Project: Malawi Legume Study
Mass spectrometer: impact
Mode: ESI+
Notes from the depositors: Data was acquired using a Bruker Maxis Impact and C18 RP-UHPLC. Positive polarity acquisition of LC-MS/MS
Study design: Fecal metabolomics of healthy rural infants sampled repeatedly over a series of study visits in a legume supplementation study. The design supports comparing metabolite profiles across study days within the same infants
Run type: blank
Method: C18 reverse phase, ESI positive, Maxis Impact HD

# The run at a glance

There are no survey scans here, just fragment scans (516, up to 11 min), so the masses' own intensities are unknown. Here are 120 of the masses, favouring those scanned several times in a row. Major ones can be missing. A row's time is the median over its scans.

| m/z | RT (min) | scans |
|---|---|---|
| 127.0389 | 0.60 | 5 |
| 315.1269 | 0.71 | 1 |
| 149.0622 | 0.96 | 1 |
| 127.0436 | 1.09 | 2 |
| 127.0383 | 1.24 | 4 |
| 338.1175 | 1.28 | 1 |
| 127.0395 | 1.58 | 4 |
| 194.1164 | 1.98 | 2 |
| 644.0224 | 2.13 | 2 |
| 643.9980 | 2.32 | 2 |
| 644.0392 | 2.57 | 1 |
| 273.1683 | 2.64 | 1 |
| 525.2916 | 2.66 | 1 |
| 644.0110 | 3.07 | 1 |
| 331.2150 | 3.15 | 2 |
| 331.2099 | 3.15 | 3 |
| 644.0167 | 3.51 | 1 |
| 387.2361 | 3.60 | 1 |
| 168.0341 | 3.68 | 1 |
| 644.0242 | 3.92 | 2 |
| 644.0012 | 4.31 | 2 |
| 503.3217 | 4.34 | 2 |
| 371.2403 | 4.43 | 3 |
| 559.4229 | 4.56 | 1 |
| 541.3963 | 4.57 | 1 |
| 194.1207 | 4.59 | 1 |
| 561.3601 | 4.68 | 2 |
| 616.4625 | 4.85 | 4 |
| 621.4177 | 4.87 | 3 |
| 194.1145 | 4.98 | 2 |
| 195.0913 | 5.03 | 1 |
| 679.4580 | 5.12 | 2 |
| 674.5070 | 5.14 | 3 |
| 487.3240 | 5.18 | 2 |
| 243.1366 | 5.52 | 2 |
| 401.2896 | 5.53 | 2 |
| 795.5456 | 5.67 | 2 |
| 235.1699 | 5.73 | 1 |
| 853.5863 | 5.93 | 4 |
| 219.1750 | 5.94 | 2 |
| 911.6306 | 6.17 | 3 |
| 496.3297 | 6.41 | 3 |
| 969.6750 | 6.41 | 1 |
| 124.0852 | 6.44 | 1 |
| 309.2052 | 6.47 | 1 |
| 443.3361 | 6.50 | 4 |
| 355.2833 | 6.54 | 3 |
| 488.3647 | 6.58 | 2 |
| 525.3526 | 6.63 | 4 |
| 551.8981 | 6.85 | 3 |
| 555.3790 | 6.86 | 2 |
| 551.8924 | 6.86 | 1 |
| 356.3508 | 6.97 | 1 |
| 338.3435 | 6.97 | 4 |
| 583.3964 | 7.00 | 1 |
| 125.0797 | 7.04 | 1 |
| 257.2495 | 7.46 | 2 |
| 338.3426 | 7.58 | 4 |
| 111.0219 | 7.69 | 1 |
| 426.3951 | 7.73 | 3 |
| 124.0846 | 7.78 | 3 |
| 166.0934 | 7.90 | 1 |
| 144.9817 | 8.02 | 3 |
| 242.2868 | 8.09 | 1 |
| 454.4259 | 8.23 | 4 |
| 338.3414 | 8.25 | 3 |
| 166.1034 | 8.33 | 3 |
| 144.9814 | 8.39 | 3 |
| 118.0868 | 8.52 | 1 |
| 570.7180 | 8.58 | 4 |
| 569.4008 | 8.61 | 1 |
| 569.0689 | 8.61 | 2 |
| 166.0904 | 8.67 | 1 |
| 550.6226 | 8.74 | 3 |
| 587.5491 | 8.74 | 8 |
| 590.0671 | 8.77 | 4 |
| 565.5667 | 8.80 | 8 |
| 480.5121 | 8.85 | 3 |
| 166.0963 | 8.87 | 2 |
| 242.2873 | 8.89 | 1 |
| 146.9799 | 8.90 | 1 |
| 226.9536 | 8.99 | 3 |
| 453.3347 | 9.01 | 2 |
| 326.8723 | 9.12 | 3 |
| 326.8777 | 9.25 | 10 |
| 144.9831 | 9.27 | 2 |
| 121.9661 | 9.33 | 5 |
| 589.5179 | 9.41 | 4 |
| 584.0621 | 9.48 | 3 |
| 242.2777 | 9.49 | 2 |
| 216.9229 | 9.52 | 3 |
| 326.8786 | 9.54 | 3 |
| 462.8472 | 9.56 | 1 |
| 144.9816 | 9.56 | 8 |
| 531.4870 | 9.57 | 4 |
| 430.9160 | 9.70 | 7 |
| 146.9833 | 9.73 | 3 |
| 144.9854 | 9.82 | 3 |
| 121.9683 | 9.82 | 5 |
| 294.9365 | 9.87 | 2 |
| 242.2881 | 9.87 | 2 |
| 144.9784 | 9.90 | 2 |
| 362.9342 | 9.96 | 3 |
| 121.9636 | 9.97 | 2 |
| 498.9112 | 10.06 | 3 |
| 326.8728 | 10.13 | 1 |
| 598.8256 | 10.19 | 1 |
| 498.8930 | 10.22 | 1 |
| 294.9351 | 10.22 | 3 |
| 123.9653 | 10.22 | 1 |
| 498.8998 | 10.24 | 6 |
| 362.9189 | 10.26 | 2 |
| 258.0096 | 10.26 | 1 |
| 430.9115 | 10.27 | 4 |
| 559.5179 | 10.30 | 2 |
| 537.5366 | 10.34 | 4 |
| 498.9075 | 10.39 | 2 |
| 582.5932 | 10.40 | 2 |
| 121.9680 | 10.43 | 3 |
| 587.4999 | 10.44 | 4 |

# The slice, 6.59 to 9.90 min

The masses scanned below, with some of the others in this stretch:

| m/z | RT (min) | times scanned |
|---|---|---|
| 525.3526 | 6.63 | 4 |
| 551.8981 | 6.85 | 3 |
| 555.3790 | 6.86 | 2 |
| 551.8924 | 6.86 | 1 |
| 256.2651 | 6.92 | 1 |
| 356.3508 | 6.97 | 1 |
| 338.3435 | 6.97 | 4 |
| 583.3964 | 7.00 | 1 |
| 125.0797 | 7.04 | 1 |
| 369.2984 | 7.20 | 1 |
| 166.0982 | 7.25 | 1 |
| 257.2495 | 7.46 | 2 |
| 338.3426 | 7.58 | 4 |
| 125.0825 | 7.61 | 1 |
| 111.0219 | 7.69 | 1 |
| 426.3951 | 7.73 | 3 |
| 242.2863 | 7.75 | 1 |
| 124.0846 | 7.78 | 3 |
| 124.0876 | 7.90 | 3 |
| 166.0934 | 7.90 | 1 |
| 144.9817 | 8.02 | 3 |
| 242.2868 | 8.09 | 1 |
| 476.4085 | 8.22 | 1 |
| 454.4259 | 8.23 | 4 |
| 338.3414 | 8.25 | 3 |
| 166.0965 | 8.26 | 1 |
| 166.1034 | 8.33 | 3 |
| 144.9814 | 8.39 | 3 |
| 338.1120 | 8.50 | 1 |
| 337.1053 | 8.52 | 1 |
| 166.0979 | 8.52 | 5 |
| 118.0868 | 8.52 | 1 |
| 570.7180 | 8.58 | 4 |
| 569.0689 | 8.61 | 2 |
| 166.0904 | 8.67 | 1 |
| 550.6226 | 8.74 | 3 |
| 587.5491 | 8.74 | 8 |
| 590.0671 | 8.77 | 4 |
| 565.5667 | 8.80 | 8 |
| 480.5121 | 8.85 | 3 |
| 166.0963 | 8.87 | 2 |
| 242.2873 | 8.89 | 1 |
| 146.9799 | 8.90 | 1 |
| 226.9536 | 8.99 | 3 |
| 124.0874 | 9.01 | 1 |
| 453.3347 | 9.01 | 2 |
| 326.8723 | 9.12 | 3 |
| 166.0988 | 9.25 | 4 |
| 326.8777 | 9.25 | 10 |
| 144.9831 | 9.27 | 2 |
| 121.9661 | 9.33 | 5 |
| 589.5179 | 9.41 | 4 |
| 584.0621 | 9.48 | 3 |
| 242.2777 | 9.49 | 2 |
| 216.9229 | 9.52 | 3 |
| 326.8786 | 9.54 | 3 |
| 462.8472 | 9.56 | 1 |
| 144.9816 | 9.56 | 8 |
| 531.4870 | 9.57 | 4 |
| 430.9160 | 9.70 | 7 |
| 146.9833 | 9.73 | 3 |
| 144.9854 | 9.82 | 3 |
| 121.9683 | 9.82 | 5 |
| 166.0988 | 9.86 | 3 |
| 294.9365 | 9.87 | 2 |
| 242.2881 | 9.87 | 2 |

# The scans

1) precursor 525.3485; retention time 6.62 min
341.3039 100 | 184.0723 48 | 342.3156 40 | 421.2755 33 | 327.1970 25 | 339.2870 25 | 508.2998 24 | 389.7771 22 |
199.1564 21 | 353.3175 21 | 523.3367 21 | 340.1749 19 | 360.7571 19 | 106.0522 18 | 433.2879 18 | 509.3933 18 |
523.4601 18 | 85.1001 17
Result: No confident match or formula.

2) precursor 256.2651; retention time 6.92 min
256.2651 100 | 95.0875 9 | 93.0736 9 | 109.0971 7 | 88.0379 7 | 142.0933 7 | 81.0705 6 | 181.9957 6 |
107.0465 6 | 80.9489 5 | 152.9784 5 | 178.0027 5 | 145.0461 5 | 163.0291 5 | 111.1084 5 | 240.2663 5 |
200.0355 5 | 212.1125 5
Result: Ion formula probably C16H34NO+. This scan alone may not settle the call.

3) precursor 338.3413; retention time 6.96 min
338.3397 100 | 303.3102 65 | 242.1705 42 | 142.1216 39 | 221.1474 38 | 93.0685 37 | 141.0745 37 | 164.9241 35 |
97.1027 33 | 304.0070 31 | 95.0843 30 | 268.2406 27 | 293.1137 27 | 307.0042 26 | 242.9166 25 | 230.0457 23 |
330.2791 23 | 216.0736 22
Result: Ion formula probably C22H44NO+. This scan alone may not settle the call.

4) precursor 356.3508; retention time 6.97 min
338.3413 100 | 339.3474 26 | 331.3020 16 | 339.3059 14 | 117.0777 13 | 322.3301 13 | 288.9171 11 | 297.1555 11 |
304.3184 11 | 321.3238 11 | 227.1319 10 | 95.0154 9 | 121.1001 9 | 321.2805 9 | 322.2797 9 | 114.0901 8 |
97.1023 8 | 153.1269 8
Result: C22H46NO2+; most likely C22H45NO2 as [M+H]+. No structure assigned.

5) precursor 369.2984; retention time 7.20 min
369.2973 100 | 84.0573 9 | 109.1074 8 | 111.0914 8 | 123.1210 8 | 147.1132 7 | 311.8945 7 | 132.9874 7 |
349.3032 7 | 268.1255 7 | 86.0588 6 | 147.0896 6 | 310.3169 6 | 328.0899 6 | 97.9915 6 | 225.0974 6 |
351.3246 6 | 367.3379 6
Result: Ion formula probably C22H41O4+. This scan alone may not settle the call.

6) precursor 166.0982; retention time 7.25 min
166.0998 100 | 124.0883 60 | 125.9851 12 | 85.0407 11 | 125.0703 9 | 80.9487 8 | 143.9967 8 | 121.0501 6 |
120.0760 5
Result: Losses from the precursor: C2H2O to 124.0883. Tentative formulas, best first: C8H12N3O+, score 0.13.

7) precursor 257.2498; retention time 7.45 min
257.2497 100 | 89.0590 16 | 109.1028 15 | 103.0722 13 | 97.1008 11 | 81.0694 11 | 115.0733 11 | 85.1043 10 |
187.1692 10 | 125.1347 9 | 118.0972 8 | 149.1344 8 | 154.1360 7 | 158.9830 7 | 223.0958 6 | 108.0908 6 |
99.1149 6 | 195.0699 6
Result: Ion formula C16H33O2+; adduct and structure open. This scan alone may not settle the call.

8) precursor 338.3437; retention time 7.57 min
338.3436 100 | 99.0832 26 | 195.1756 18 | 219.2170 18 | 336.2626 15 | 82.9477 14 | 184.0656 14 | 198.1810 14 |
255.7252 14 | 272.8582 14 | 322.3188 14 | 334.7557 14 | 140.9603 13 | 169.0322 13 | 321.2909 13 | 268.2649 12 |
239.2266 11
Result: Ion formula probably C22H44NO+. This scan alone may not settle the call.

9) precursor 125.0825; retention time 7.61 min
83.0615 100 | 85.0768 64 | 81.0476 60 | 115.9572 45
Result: C5H9N4+; most likely C5H8N4 as [M+H]+. No structure assigned. Confidence 0.92.
Peak formulas, by exact mass:
- m/z 83.0615 C4H7N2+
- m/z 85.0768 C4H9N2+
Ranked candidates for C5H8N4 [M+H]+:
- 1-cyano-1-cyclopropylguanidine, N#CN(C(=N)N)C1CC1: 5%
- 5,6-dimethyl-1,2,4-triazin-3-amine, Cc1nnc(N)nc1C: 5%
- 1-cyano-1-prop-2-enylguanidine, C=CCN(C#N)C(=N)N: 3%
- not listed: 87%

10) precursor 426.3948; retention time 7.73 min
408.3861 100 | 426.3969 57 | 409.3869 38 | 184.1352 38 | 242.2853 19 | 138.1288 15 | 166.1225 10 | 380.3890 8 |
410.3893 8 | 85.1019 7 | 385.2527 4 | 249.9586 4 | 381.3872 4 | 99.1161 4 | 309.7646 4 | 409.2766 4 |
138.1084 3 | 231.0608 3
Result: Ion formula C26H52NO3+; adduct and structure open. This scan alone may not settle the call. Confidence 0.96.
Peak formulas, by exact mass:
- m/z 85.1019 C6H13+
- m/z 138.1288 C9H16N+
- m/z 166.1225 C10H16NO+
- m/z 242.2853 C16H36N+
- m/z 380.3890 C25H50NO+
- m/z 408.3861 C26H50NO2+
- m/z 426.3969 precursor

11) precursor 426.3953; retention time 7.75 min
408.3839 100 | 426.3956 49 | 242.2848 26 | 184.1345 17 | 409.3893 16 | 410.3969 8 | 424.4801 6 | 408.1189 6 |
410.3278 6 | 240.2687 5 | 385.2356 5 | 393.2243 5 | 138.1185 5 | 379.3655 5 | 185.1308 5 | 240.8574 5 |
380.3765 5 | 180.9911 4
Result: C26H52NO3+; most likely C26H51NO3 as [M+H]+. No structure assigned. Confidence 0.90. Likely class: Fatty Acyls.
Peak formulas, by exact mass:
- m/z 184.1345 C10H18NO2+
- m/z 240.2687 C16H34N+
- m/z 242.2848 C16H36N+
- m/z 408.3839 C26H50NO2+
- m/z 426.3956 precursor
Ranked candidates for C26H51NO3 [M+H]+:
- CCCCCCCCCCCCCCCCNC(=O)CCCCCCCCC(=O)O (in silico): 18%
- not listed: 82%

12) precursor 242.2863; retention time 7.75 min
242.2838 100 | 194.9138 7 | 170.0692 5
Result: Ion formula probably C16H36N+. This scan alone may not settle the call.

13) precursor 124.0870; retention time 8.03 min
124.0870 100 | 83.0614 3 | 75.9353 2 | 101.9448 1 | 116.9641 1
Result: Ion formula C6H10N3+; adduct and structure open.

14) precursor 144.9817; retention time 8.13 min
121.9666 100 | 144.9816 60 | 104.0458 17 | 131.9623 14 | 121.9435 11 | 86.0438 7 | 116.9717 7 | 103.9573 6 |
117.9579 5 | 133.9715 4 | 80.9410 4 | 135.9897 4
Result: Ion formula probably C2H7ClO3P+. This scan alone may not settle the call. Some main peaks are unassigned, so the spectrum may be mixed.

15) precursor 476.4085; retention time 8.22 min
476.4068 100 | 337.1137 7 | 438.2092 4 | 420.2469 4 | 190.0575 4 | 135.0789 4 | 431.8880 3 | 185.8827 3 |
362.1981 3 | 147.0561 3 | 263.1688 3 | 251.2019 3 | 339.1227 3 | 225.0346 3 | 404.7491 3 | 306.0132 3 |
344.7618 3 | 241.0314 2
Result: Ion formula C28H55NNaO3+; adduct and structure open. Another ion of the same compound would help confirm this.

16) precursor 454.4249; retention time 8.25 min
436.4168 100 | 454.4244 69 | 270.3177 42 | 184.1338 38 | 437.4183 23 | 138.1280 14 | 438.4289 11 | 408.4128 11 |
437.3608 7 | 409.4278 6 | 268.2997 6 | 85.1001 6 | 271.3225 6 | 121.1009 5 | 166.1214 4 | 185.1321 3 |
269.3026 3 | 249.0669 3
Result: Tentatively 10-(octadecylamino)-10-oxodecanoic acid, CCCCCCCCCCCCCCCCCCNC(=O)CCCCCCCCC(=O)O or a related isomer (C28H55NO3, [M+H]+). Confidence 0.64. Likely class: Fatty Acyls.
Peak formulas, by exact mass:
- m/z 85.1001 C6H13+
- m/z 121.1009 C9H13+
- m/z 138.1280 C9H16N+
- m/z 166.1214 C10H16NO+
- m/z 184.1338 C10H18NO2+
- m/z 268.2997 C18H38N+
- m/z 270.3177 C18H40N+
- m/z 436.4168 C28H54NO2+
- m/z 454.4244 precursor

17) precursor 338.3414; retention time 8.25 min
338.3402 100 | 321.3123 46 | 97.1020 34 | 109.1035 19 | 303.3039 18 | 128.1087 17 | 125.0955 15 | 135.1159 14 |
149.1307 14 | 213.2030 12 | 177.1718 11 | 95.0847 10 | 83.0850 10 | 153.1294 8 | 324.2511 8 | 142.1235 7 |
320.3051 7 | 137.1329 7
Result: Ion formula C22H44NO+; adduct and structure open.

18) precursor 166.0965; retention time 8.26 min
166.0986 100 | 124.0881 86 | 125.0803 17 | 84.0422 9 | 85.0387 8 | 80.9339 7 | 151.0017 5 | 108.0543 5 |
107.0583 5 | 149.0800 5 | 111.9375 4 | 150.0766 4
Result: Ion formula probably C8H12N3O+. This scan alone may not settle the call.

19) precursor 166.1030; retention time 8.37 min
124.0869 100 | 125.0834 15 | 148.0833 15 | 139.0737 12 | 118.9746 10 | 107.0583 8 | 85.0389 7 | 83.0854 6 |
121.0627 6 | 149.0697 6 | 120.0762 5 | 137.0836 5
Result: No confident match or formula.

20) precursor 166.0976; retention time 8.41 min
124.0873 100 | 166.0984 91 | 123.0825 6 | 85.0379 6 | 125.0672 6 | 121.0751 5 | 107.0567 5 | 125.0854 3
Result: C8H12N3O+; most likely C8H11N3O as [M+H]+. No structure assigned. Confidence 0.98. Likely class: Organonitrogen compounds.
Peak formulas, by exact mass:
- m/z 121.0751 C7H9N2+
- m/z 124.0873 C6H10N3+
- m/z 166.0984 precursor
Ranked candidates for C8H11N3O [M+H]+:
- N-(4,6-dimethylpyrimidin-2-yl)acetamide, CC(=O)Nc1nc(C)cc(C)n1: 5%
- N-(2,5-dimethylpyrimidin-4-yl)acetamide, CC(=O)Nc1nc(C)ncc1C (in silico): 5%
- not listed: 90%

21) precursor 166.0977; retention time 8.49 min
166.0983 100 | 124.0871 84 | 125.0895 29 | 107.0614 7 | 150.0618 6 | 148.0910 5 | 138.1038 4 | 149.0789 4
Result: C8H12N3O+; most likely C8H11N3O as [M+H]+. No structure assigned. Confidence 0.96. Likely class: Organonitrogen compounds.
Peak formulas, by exact mass:
- m/z 107.0614 C6H7N2+
- m/z 124.0871 C6H10N3+
- m/z 138.1038 C7H12N3+
- m/z 166.0983 precursor
Ranked candidates for C8H11N3O [M+H]+:
- N-(4,6-dimethylpyrimidin-2-yl)acetamide, CC(=O)Nc1nc(C)cc(C)n1: 5%
- N-(2,5-dimethylpyrimidin-4-yl)acetamide, CC(=O)Nc1nc(C)ncc1C (in silico): 5%
- not listed: 90%

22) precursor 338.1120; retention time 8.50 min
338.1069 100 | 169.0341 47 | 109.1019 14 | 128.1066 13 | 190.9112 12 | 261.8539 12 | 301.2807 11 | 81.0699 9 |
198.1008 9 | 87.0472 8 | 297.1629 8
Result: No annotation.

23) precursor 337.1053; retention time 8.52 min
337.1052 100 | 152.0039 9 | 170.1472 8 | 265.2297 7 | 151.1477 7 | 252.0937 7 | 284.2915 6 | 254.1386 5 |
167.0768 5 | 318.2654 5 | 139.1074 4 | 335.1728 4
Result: Ion formula probably C18H18NaO5+. This scan alone may not settle the call.

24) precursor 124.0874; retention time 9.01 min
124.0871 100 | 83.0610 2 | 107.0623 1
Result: Ion formula C6H10N3+; adduct and structure open. Confidence 1.00.
Peak formulas, by exact mass:
- m/z 83.0610 C4H7N2+
- m/z 124.0871 precursor

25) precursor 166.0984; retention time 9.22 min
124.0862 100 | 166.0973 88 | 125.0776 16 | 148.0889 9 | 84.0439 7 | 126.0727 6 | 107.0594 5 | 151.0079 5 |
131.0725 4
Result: C8H12N3O+; most likely C8H11N3O as [M+H]+. No structure assigned. Confidence 0.94. Likely class: Organonitrogen compounds.
Peak formulas, by exact mass:
- m/z 84.0439 C4H6NO+
- m/z 107.0594 C6H7N2+
- m/z 124.0862 C6H10N3+
- m/z 166.0973 precursor
Ranked candidates for C8H11N3O [M+H]+:
- N-(4,6-dimethylpyrimidin-2-yl)acetamide, CC(=O)Nc1nc(C)cc(C)n1: 5%
- N-(2,5-dimethylpyrimidin-4-yl)acetamide, CC(=O)Nc1nc(C)ncc1C (in silico): 5%
- not listed: 90%

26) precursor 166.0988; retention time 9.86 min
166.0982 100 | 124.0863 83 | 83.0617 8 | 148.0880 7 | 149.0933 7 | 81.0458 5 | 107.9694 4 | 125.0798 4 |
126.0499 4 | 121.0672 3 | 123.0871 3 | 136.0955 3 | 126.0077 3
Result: C8H12N3O+; most likely C8H11N3O as [M+H]+. No structure assigned. Confidence 0.94.
Peak formulas, by exact mass:
- m/z 81.0458 C4H5N2+
- m/z 83.0617 C4H7N2+
- m/z 124.0863 C6H10N3+
- m/z 148.0880 C8H10N3+
- m/z 166.0982 precursor
Ranked candidates for C8H11N3O [M+H]+:
- N-(4,6-dimethylpyrimidin-2-yl)acetamide, CC(=O)Nc1nc(C)cc(C)n1: 5%
- N-(2,5-dimethylpyrimidin-4-yl)acetamide, CC(=O)Nc1nc(C)ncc1C (in silico): 5%
- not listed: 90%

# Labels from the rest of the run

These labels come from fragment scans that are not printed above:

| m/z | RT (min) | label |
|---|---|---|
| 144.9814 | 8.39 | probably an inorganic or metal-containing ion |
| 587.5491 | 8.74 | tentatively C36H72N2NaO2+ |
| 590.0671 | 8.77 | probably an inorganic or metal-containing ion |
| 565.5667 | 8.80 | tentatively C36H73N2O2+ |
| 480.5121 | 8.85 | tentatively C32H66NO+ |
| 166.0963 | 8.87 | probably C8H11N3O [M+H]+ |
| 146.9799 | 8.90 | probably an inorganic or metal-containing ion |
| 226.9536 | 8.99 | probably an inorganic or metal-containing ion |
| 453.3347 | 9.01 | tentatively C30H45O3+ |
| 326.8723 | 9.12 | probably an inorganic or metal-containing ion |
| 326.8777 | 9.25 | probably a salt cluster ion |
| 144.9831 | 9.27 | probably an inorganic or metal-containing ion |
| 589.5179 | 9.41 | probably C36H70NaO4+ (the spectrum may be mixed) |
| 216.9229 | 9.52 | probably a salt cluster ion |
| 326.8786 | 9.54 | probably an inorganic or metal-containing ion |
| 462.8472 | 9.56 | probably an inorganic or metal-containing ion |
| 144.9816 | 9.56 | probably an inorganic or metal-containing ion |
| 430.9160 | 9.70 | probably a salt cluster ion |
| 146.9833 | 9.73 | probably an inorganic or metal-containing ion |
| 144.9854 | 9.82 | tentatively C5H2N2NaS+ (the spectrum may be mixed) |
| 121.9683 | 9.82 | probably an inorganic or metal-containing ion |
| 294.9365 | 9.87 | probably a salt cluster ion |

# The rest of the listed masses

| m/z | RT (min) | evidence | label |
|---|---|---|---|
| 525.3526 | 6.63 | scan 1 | unknown |
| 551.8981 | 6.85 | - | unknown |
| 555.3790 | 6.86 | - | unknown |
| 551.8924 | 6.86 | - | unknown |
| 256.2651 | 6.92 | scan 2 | tentatively C16H34NO+ |
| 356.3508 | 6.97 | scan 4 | probably C22H45NO2 [M+H]+ |
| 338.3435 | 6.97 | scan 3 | tentatively C22H44NO+ |
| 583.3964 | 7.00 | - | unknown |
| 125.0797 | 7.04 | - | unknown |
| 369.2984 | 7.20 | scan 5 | tentatively C22H41O4+ |
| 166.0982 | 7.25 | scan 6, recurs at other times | unknown (perhaps background, or a peak's tail) |
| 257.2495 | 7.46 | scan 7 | probably C16H33O2+ |
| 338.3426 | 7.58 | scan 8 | tentatively C22H44NO+ |
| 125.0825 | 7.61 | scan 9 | probably C5H8N4 [M+H]+ |
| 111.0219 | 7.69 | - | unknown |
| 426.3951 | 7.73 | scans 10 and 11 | probably C26H51NO3 [M+H]+ |
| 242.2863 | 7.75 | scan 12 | tentatively C16H36N+ |
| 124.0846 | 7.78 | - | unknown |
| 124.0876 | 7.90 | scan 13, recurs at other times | probably C6H10N3+ (perhaps background, or a peak's tail) |
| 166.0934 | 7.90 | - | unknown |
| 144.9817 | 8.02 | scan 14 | tentatively C2H7ClO3P+ (the spectrum may be mixed) |
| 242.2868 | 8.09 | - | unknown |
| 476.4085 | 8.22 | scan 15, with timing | probably [M+Na]+ of the molecule that gives 454.4259 (tentatively 10-(octadecylamino)-10-oxodecanoic acid or an isomer), usually a lab contaminant |
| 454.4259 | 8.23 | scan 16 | tentatively 10-(octadecylamino)-10-oxodecanoic acid or an isomer, C28H55NO3 [M+H]+, usually a lab contaminant |
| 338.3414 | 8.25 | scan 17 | probably C22H44NO+ |
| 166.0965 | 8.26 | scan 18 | tentatively C8H12N3O+ |
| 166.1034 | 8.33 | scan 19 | unknown |
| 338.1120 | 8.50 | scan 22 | unknown |
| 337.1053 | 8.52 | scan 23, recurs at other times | tentatively C18H18NaO5+ (perhaps background, or a peak's tail) |
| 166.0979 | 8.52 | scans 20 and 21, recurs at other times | probably C8H11N3O [M+H]+ (perhaps background, or a peak's tail) |
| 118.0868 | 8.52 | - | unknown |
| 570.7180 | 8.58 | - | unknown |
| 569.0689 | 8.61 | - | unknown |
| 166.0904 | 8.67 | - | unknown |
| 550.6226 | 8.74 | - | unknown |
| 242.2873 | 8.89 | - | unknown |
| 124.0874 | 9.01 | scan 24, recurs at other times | C6H10N3+ (perhaps background, or a peak's tail) |
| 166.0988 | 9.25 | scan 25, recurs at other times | probably C8H11N3O [M+H]+ (perhaps background, or a peak's tail) |
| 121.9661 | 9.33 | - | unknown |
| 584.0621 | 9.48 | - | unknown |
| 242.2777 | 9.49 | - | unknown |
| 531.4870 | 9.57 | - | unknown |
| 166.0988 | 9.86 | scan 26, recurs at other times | probably C8H11N3O [M+H]+ (perhaps background, or a peak's tail) |
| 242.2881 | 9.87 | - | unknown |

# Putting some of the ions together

- At 8.23 min, 2 masses probably come from one molecule, tentatively 10-(octadecylamino)-10-oxodecanoic acid or an isomer (C28H55NO3), usually a lab contaminant: 454.4259 [M+H]+ and 476.4085 [M+Na]+.